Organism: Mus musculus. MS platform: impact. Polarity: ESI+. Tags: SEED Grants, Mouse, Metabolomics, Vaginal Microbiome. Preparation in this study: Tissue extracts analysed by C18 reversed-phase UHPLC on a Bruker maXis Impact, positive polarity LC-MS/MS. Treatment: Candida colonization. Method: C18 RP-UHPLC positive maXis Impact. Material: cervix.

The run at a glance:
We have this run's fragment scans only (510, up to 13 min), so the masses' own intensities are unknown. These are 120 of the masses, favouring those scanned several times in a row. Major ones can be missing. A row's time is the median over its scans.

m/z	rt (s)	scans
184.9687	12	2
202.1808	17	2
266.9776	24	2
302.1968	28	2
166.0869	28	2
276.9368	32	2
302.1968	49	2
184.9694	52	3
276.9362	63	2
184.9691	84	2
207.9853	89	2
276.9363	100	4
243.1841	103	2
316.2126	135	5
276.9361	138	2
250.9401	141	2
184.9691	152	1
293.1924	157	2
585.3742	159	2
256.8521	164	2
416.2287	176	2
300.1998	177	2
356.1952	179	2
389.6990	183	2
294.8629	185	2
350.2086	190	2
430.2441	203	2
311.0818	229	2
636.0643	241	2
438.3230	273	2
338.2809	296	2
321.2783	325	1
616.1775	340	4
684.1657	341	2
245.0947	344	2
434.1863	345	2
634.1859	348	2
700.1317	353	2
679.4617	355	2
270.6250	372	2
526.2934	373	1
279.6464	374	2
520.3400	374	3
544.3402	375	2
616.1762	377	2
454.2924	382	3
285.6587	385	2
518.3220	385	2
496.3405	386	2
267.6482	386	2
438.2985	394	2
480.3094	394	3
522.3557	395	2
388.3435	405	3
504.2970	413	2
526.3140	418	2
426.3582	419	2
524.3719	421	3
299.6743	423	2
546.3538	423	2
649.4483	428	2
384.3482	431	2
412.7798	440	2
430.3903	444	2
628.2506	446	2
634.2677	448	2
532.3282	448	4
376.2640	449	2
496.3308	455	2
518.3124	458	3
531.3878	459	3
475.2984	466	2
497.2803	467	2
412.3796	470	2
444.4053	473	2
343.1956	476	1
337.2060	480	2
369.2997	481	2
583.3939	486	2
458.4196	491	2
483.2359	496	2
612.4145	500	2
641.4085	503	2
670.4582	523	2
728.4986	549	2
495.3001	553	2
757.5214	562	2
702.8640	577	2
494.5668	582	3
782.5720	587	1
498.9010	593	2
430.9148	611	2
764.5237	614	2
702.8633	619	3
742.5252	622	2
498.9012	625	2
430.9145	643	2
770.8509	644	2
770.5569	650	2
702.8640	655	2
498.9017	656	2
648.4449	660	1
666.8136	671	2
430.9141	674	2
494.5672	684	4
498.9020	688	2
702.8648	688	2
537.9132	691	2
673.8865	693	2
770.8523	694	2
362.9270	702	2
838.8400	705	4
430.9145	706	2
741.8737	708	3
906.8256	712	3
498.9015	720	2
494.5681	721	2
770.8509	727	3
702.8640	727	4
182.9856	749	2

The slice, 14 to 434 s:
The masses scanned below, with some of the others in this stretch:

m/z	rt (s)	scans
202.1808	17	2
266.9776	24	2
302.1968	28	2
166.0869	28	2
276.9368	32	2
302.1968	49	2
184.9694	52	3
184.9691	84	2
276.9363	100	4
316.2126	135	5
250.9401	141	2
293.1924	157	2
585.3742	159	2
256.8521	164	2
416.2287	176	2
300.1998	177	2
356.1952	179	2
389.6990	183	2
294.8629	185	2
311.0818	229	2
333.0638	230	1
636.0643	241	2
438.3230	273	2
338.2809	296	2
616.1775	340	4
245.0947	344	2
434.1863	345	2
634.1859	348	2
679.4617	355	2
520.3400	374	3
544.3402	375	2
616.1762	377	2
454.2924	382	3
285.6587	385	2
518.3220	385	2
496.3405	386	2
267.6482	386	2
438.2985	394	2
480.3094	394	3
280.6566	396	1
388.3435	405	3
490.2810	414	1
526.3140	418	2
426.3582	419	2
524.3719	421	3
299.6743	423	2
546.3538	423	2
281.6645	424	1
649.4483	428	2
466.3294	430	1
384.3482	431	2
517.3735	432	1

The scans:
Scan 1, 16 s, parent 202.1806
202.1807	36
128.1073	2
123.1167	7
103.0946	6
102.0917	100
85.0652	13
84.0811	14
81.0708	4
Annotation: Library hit: 4-Hydroxy-1-(2-hydroxyethyl)-2,2,6,6-tetramethylpiperidine; C11H23NO2; [M+H]+; CC1(C)CC(O)CC(C)(C)N1CCO.
Peak formulas, by exact mass:
- m/z 81.0708 C6H9+
- m/z 84.0811 C5H10N+ tetrahydropyridinium (piperidine type)
- m/z 85.0652 C5H9O+ (C6H15NO lost)
- m/z 102.0917 C5H12NO+ (C6H12O lost)
- m/z 123.1167 C9H15+
- m/z 128.1073 C7H14NO+ (C4H10O lost)
- m/z 202.1807 C11H24NO2+ precursor

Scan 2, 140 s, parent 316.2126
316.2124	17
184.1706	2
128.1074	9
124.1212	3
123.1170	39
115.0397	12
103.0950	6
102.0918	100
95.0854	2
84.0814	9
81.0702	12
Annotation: Ion C16H30NO5+, likely [M+H]+ of C16H29NO5; structure open. (p = 0.91).
Candidates for C16H29NO5 [M+H]+, with the chance of each:
- COC(=O)CCC(=O)OCCN1C(C)(C)CC(O)CC1(C)C, p=11%
- CC1(C)CC(OC(=O)CCCC(=O)O)CC(C)(C)N1CCO (in silico), p=3%
- COC(=O)CCC(=O)OC1CC(C)(C)N(CCO)C(C)(C)C1 (in silico), p=3%
- other, p=83%
Peak formulas, by exact mass:
- m/z 81.0702 C6H9+
- m/z 84.0814 C5H10N+
- m/z 102.0918 C5H12NO+
- m/z 115.0397 C5H7O3+
- m/z 123.1170 C9H15+ (C7H15NO5 lost)
- m/z 128.1074 C7H14NO+ (C9H16O4 lost)
- m/z 316.2124 C16H30NO5+ precursor

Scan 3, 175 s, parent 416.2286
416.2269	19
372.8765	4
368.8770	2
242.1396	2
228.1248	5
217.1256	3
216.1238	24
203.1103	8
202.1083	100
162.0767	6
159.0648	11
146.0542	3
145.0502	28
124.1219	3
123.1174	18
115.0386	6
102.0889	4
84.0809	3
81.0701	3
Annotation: Ion C20H34NO8+, likely [M+H]+ of C20H33NO8; structure open. (p = 0.93).
Candidates for C20H33NO8 [M+H]+, with the chance of each:
- COC(=O)CCC(=O)OC1CC(C)(C)N(CCOC(=O)CCC(=O)O)C(C)(C)C1 (in silico), p=21%
- other, p=79%
Peak formulas, by exact mass:
- m/z 115.0386 C5H7O3+
- m/z 123.1174 C9H15+
- m/z 145.0502 C6H9O4+
- m/z 159.0648 C7H11O4+
- m/z 162.0767 C6H12NO4+
- m/z 202.1083 C9H16NO4+
- m/z 216.1238 C10H18NO4+
- m/z 228.1248 C11H18NO4+ (C9H16O4 lost)
- m/z 416.2269 C20H34NO8+ precursor

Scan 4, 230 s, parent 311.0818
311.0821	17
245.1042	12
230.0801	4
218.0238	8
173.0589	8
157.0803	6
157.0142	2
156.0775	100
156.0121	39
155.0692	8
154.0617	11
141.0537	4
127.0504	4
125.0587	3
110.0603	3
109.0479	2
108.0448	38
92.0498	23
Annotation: The ion is C12H15N4O4S+. (p = 1.00). Class: Benzene and substituted derivatives.
Peak formulas, by exact mass:
- m/z 92.0498 C6H6N+
- m/z 108.0448 C6H6NO+
- m/z 154.0617 C6H8N3O2+ (C6H7NO2S lost)
- m/z 156.0121 C6H6NO2S+ (C6H9N3O2 lost)
- m/z 156.0775 C6H10N3O2+ (C6H5NO2S lost)
- m/z 218.0238 C6H8N3O4S+ (C6H7N lost)
- m/z 245.1042 C12H13N4O2+ (H2O2S lost)
- m/z 311.0821 C12H15N4O4S+ precursor

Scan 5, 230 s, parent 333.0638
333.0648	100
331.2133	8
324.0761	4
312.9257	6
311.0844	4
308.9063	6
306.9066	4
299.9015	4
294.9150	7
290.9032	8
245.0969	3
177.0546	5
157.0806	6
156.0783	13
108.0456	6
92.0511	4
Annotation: Likely Sulfadimethoxine, COc1cc(NS(=O)(=O)c2ccc(N)cc2)nc(OC)n1 (C12H14N4O4S, [M+Na]+).

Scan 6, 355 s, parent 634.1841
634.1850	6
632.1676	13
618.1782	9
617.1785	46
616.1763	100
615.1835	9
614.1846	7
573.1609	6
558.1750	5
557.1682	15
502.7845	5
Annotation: Formula C25H25F2N9O9 ([M+H]+), rings plus double bonds: 17. No structure assigned.
Peak formulas, by exact mass:
- m/z 616.1763 C25H24F2N9O8+ (H2O lost)
- m/z 634.1850 C25H26F2N9O9+ precursor

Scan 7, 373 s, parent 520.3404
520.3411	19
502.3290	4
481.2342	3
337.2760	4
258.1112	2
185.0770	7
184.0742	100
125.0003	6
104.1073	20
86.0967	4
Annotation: [M+H]+ of LPC 18:2, C26H50NO7P (rule-based lipid annotation).
Peak formulas, by exact mass:
- m/z 86.0967 C5H12N+
- m/z 104.1073 C5H14NO+
- m/z 125.0003 C2H6O4P+
- m/z 184.0742 C5H15NO4P+
- m/z 520.3411 C26H51NO7P+ precursor

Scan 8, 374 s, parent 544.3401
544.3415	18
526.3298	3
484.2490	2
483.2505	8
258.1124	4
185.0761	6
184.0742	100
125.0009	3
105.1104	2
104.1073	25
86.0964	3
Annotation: Level 3: LPC 20:4 | C28H50NO7P | [M+H]+.
Peak formulas, by exact mass:
- m/z 104.1073 C5H14NO+
- m/z 184.0742 C5H15NO4P+
- m/z 544.3415 C28H51NO7P+ precursor

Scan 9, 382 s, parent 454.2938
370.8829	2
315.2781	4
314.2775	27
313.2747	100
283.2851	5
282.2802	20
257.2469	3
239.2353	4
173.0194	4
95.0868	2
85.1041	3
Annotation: Level 3: LPE 16:0 | C21H44NO7P | [M+H]+.
Peak formulas, by exact mass:
- m/z 282.2802 C18H36NO+ (C3H9O6P lost)
- m/z 313.2747 C19H37O3+ (C2H8NO4P lost)

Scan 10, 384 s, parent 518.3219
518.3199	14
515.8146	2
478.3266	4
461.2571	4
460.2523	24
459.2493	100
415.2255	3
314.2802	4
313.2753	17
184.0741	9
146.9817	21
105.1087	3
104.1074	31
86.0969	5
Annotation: C24H50NO7P, [M+Na]+: LPC 16:0 or an isomer (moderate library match). Branching and the place of the chain on the backbone are not determined.
Peak formulas, by exact mass:
- m/z 86.0969 C5H12N+
- m/z 104.1074 C5H14NO+
- m/z 146.9817 C2H5NaO4P+
- m/z 313.2753 C19H37O3+
- m/z 459.2493 C21H41NaO7P+ (C3H9N lost)
- m/z 518.3199 C24H50NNaO7P+ precursor

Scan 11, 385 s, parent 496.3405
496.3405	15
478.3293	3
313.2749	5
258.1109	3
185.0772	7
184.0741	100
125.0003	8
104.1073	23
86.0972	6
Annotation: Elutes with scan 10, and together they fit one molecule, C24H50NO7P, as [M+Na]+ there and [M+H]+ here. [M+H]+ of LPC 16:0, C24H50NO7P (rule-based lipid annotation).
Peak formulas, by exact mass:
- m/z 86.0972 C5H12N+
- m/z 104.1073 C5H14NO+
- m/z 125.0003 C2H6O4P+
- m/z 184.0741 C5H15NO4P+
- m/z 313.2749 C19H37O3+ (C5H14NO4P lost)
- m/z 496.3405 C24H51NO7P+ precursor

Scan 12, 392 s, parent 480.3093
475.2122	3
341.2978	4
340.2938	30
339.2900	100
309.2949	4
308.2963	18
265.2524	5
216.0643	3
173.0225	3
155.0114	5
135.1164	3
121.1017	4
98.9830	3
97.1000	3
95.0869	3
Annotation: [M+H]+ of LPE 18:1, C23H46NO7P (rule-based lipid annotation).
Peak formulas, by exact mass:
- m/z 121.1017 C9H13+
- m/z 155.0114 C3H8O5P+
- m/z 265.2524 C18H33O+
- m/z 308.2963 C20H38NO+ (C3H9O6P lost)
- m/z 339.2900 C21H39O3+ (C2H8NO4P lost)

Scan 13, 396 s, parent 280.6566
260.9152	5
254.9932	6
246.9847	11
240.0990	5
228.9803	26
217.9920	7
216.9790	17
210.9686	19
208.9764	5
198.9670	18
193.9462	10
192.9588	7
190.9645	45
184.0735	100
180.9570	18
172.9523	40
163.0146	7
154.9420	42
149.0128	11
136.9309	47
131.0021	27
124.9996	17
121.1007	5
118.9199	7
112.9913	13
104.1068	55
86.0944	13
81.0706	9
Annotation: Likely inorganic or metal-containing ion. This scan alone may not settle the call. (p = 0.61)

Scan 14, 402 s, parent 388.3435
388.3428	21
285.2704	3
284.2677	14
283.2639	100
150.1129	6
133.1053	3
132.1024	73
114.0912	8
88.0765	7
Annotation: Likely 2-[bis(2-hydroxyethyl)amino]ethyl hexadecanoate, CCCCCCCCCCCCCCCC(=O)OCCN(CCO)CCO or a close isomer (C22H45NO4, [M+H]+). (p = 0.71).
Peak formulas, by exact mass:
- m/z 88.0765 C4H10NO+
- m/z 114.0912 C6H12NO+
- m/z 132.1024 C6H14NO2+
- m/z 150.1129 C6H16NO3+
- m/z 283.2639 C18H35O2+ (C4H11NO2 lost)
- m/z 388.3428 C22H46NO4+ precursor

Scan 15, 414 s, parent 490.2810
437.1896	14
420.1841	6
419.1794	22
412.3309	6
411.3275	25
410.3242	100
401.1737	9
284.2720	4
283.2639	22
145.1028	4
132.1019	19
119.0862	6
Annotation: Ion C22H45NNaO7S+, likely [M+Na]+ of C22H45NO7S; structure open. (p = 0.82).
Candidates for C22H45NO7S [M+Na]+, with the chance of each:
- CCCCCCCCCCCCCCCC(=O)OCCN(CCO)CCOS(=O)(=O)O (in silico), p=20%
- other, p=80%
Peak formulas, by exact mass:
- m/z 119.0862 C9H11+
- m/z 132.1019 C6H14NO2+
- m/z 283.2639 C18H35O2+
- m/z 410.3242 C22H45NNaO4+ (SO3 lost)

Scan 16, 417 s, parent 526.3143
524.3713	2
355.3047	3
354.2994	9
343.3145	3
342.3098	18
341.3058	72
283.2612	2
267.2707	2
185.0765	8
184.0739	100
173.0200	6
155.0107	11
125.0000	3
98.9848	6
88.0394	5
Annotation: A weak lead: LPS 18:0, C24H48NO9P, [M+H]+. (p = 0.58).
Peak formulas, by exact mass:
- m/z 88.0394 C3H6NO2+
- m/z 98.9848 H4O4P+
- m/z 155.0107 C3H8O5P+
- m/z 184.0739 C5H15NO4P+
- m/z 341.3058 C21H41O3+ (C3H8NO6P lost)

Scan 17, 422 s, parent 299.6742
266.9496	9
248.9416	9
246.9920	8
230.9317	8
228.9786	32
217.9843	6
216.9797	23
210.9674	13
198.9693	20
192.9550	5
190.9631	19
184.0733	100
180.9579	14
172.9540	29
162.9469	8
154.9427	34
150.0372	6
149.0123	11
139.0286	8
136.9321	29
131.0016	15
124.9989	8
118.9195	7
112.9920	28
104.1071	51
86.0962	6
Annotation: Small ions: 86.0962 C5H12N+. No confident formula. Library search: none.

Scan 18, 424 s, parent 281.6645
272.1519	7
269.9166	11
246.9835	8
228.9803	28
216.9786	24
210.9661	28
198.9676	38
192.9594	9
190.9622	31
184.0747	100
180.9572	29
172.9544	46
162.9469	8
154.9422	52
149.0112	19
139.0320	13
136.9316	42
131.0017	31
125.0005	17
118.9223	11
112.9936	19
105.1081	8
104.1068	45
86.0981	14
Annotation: Likely inorganic or metal-containing ion. This scan alone may not settle the call. (p = 0.61)

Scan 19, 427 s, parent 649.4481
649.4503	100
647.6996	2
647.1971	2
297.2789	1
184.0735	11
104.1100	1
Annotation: Candidate ion formulas, none certain: C41H61O6+ 0.13. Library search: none.

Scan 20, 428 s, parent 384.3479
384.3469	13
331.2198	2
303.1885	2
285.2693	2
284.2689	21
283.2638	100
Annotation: Best ion formula, uncertain: C23H46NO3+. (p = 0.85).
Peak formulas, by exact mass:
- m/z 283.2638 C18H35O2+ (C5H11NO lost)
- m/z 384.3469 C23H46NO3+ precursor

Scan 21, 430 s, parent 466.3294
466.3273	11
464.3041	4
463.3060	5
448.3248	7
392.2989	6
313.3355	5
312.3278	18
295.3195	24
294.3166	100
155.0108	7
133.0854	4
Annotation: Ion C23H49NO6P+, likely [M+H]+ of C23H48NO6P; structure open. (p = 0.98).
Candidates for C23H48NO6P [M+H]+, with the chance of each:
- CCCCCCCCC=CCCCCCCCCNCCOP(=O)(O)OCC(O)CO (in silico), p=9%
- other, p=91%
Peak formulas, by exact mass:
- m/z 155.0108 C3H8O5P+
- m/z 294.3166 C20H40N+ (C3H9O6P lost)
- m/z 312.3278 C20H42NO+ (C3H7O5P lost)
- m/z 466.3273 C23H49NO6P+ precursor

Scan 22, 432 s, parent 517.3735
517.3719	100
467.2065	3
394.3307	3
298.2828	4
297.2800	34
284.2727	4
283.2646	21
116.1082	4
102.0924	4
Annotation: Best ion formula, uncertain: C26H54NaO8+. This ion alone may not settle the call. (p = 0.55).
Peak formulas, by exact mass:
- m/z 283.2646 C18H35O2+
- m/z 297.2800 C19H37O2+
- m/z 517.3719 C26H54NaO8+ precursor

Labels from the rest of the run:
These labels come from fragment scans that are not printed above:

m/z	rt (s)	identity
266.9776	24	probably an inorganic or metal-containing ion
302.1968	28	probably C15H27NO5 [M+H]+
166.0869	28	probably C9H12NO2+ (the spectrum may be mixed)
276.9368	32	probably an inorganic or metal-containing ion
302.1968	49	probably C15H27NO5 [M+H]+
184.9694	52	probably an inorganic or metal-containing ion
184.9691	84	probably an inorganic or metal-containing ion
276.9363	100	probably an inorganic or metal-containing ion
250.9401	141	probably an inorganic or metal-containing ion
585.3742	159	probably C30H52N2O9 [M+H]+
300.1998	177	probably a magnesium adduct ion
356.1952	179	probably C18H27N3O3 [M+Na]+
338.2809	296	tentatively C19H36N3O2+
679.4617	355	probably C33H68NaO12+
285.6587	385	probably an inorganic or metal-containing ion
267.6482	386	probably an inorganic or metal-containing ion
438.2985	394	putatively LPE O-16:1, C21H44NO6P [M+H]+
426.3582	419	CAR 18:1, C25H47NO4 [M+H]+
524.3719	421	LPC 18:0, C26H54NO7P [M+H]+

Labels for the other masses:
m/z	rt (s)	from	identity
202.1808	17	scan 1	putatively 4-Hydroxy-1-(2-hydroxyethyl)-2,2,6,6-tetramethylpiperidine, C11H23NO2 [M+H]+, usually a lab contaminant
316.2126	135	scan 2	probably C16H29NO5 [M+H]+
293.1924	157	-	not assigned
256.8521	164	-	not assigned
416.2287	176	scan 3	probably C20H33NO8 [M+H]+
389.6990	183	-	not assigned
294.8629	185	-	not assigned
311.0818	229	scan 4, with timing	probably [M+H]+ of the molecule that gives 333.0638 (likely Sulfadimethoxine), often an added standard
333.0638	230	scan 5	likely Sulfadimethoxine, C12H14N4O4S [M+Na]+, often an added standard
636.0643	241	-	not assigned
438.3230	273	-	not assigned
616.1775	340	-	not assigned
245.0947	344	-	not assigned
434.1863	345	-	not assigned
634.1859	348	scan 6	probably C25H25F2N9O9 [M+H]+
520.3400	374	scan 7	LPC 18:2, C26H50NO7P [M+H]+
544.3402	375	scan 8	LPC 20:4, C28H50NO7P [M+H]+
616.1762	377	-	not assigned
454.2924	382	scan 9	LPE 16:0, C21H44NO7P [M+H]+
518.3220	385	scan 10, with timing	probably [M+Na]+ of the molecule that gives 496.3405 (LPC 16:0)
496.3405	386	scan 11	LPC 16:0, C24H50NO7P [M+H]+
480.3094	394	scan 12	LPE 18:1, C23H46NO7P [M+H]+
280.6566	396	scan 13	probably an inorganic or metal-containing ion
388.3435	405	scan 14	likely 2-[bis(2-hydroxyethyl)amino]ethyl hexadecanoate or an isomer, C22H45NO4 [M+H]+, usually a lab contaminant
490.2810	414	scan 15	probably C22H45NO7S [M+Na]+
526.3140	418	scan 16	tentatively LPS 18:0, C24H48NO9P [M+H]+
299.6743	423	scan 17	not assigned
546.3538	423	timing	probably [M+Na]+ of the molecule that gives 524.3719 (LPC 18:0)
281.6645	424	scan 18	probably an inorganic or metal-containing ion
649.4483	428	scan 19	not assigned
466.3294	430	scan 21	probably C23H48NO6P [M+H]+
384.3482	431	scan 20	tentatively C23H46NO3+
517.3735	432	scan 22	tentatively C26H54NaO8+

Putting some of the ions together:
- At 230 s, 2 masses probably come from one molecule, likely Sulfadimethoxine (C12H14N4O4S), often an added standard: 333.0638 [M+Na]+ and 311.0818 [M+H]+.
- At 386 s, 2 masses probably come from one molecule, LPC 16:0 (C24H50NO7P): 496.3405 [M+H]+ and 518.3220 [M+Na]+.
- At 421 s, 2 masses probably come from one molecule, LPC 18:0 (C26H54NO7P): 524.3719 [M+H]+ and 546.3538 [M+Na]+.